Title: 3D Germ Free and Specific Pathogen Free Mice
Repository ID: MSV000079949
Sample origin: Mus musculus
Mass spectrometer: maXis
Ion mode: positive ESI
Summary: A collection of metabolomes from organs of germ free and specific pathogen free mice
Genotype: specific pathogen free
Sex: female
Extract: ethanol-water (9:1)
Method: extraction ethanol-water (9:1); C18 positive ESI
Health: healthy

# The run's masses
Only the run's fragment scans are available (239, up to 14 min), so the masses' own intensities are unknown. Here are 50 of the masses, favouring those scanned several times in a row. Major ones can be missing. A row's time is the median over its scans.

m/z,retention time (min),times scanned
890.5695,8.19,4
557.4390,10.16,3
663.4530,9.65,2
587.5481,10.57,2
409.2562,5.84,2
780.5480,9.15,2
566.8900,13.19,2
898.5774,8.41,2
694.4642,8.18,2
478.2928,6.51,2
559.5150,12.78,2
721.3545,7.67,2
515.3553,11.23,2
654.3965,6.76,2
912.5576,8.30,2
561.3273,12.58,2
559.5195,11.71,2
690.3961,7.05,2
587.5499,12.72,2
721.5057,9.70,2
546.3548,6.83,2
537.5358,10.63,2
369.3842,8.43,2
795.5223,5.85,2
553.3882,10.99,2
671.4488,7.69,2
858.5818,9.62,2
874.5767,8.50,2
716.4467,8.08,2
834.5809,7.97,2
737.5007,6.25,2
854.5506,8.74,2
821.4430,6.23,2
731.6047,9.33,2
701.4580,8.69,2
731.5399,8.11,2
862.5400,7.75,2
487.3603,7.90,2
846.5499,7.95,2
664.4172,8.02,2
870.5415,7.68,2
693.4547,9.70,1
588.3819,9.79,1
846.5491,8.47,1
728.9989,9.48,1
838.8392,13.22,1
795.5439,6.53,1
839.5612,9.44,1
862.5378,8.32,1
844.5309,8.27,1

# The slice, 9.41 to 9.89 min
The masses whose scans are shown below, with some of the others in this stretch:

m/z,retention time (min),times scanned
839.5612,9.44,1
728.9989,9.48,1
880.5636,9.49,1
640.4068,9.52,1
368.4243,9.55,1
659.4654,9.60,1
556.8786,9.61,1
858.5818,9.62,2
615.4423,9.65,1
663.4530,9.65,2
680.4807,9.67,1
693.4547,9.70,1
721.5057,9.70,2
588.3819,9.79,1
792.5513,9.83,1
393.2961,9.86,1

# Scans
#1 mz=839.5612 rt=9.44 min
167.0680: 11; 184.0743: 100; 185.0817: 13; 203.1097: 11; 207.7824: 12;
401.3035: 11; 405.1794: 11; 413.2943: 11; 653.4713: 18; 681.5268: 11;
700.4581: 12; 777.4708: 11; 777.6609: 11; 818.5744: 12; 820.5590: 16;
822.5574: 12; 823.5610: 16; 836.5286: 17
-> Tentative composition C46H81NO10P+. What was isolated is the M+1 isotope of that ion.

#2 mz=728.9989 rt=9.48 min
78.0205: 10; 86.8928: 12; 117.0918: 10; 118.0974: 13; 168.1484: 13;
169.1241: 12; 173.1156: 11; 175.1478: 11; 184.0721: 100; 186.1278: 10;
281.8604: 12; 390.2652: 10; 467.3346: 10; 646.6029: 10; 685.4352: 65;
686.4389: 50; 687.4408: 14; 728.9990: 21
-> Fragments with one fitting formula: 118.0974 C4H12N3O+, 117.0918 C6H13O2+.

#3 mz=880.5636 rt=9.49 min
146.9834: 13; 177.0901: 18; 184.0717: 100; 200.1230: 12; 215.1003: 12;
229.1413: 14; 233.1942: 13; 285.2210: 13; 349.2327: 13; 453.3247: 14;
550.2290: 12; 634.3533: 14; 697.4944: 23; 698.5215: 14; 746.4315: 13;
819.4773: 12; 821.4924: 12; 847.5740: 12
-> Tentative composition C48H83NO11P+. A better scan would help confirm this.

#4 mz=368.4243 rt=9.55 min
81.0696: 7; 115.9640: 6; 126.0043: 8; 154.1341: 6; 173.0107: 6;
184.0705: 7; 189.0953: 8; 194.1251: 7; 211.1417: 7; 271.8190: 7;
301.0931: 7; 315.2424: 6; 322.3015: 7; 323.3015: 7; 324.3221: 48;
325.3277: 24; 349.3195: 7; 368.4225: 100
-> Tentative composition C25H54N+. A better scan would help confirm this.

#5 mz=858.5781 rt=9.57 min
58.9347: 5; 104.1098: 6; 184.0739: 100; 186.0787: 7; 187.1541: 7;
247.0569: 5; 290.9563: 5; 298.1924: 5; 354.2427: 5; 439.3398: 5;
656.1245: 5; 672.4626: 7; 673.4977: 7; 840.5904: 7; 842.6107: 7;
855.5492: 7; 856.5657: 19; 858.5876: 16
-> Tentative composition C46H85NO11P+. A better scan would help confirm this.
Peak formulas, by exact mass: 247.0569 C6H16O8P+; 354.2427 C23H32NO2+; 439.3398 C26H47O5+; 672.4626 C36H67NO8P+; 673.4977 C34H74O10P+; 858.5876 C46H85NO11P+ (precursor)

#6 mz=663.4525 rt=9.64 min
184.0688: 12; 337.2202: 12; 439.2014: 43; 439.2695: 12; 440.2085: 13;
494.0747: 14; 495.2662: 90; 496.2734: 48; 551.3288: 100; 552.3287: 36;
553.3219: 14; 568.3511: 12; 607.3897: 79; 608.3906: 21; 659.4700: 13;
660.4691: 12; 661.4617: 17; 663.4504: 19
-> Likely Tris(2,4-di-tert-butylphenyl)phosphate, CC(C)(C)c1ccc(OP(=O)(Oc2ccc(C(C)(C)C)cc2C(C)(C)C)Oc2ccc(C(C)(C)C)cc2C(C)(C)C)c(C(C)(C)C)c1 or a close isomer (C42H63O4P, [M+H]+). Class: Organic phosphoric acids and derivatives.
Peak formulas, by exact mass: 439.2014 C26H32O4P+; 440.2085 C26H33O4P+•; 495.2662 C30H40O4P+; 496.2734 C30H41O4P+•; 551.3288 C34H48O4P+; 607.3897 C38H56O4P+; 663.4504 C42H64O4P+ (precursor)
Possible structures for C42H63O4P [M+H]+ (probability): Tris(2,4-di-tert-butylphenyl)phosphate, CC(C)(C)c1ccc(OP(=O)(Oc2ccc(C(C)(C)C)cc2C(C)(C)C)Oc2ccc(C(C)(C)C)cc2C(C)(C)C)c(C(C)(C)C)c1 (43%); tris(2,6-ditert-butylphenyl) phosphate, CC(C)(C)c1cccc(C(C)(C)C)c1OP(=O)(Oc1c(C(C)(C)C)cccc1C(C)(C)C)Oc1c(C(C)(C)C)cccc1C(C)(C)C (4%); other (53%)

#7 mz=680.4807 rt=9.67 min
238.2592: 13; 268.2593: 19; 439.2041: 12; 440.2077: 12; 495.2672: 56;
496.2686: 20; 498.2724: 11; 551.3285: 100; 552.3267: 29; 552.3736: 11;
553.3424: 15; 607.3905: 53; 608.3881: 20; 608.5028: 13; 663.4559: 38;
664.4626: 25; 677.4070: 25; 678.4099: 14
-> Appears at about the same time as scan 6, and together they fit one molecule, C42H63O4P, as [M+H]+ there and [M+NH4]+ here. The ion is then C42H67NO4P+.
Peak formulas, by exact mass: 439.2041 C26H32O4P+; 495.2672 C30H40O4P+; 551.3285 C34H48O4P+; 552.3267 C33H47NO4P+; 552.3736 C35H53O3P+•; 553.3424 C34H50O4P+; 607.3905 C38H56O4P+; 608.3881 C37H55NO4P+; 663.4559 C42H64O4P+; 664.4626 C42H65O4P+•

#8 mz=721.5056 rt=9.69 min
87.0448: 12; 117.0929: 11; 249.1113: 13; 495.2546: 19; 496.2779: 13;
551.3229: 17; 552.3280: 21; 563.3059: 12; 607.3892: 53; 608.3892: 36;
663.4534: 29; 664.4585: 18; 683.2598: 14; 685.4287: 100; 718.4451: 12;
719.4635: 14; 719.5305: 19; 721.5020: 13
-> Tentative composition C44H70N2O4P+. Another ion of the same compound would help confirm this.

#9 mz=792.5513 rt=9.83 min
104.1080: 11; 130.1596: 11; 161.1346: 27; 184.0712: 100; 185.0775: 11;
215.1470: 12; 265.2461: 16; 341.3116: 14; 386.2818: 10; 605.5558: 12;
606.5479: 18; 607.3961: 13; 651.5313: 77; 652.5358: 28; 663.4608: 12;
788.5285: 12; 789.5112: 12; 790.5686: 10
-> Tentative composition C45H79NO8P+.

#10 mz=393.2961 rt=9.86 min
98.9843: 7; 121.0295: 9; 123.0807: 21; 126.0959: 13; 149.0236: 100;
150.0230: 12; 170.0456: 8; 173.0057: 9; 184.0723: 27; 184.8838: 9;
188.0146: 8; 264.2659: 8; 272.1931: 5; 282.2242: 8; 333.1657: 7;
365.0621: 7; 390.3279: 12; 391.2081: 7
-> Composition C22H42NaO4+; not identified further. A better scan would help confirm this.

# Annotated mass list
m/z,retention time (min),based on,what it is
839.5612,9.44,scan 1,perhaps an isotope peak of C46H81NO10P+
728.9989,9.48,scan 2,unlabelled
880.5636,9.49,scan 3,tentatively C48H83NO11P+
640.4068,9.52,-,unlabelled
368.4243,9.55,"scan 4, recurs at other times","tentatively C25H54N+ (perhaps background, or a peak's tail)"
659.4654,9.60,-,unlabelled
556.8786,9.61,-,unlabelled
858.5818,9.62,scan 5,tentatively C46H85NO11P+
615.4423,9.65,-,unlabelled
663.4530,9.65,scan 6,"likely Tris(2,4-di-tert-butylphenyl)phosphate or an isomer, C42H63O4P [M+H]+, usually a lab contaminant"
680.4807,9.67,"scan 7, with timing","probably [M+NH4]+ of the molecule that gives 663.4530 (likely Tris(2,4-di-tert-butylphenyl)phosphate or an isomer), usually a lab contaminant"
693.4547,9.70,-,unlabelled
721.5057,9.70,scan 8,tentatively C44H70N2O4P+
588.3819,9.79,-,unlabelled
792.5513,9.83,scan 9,tentatively C45H79NO8P+
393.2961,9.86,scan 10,probably C22H42NaO4+

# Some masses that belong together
- At 9.65 min, 2 masses probably come from one molecule, likely Tris(2,4-di-tert-butylphenyl)phosphate or an isomer (C42H63O4P), usually a lab contaminant: 663.4530 [M+H]+ and 680.4807 [M+NH4]+.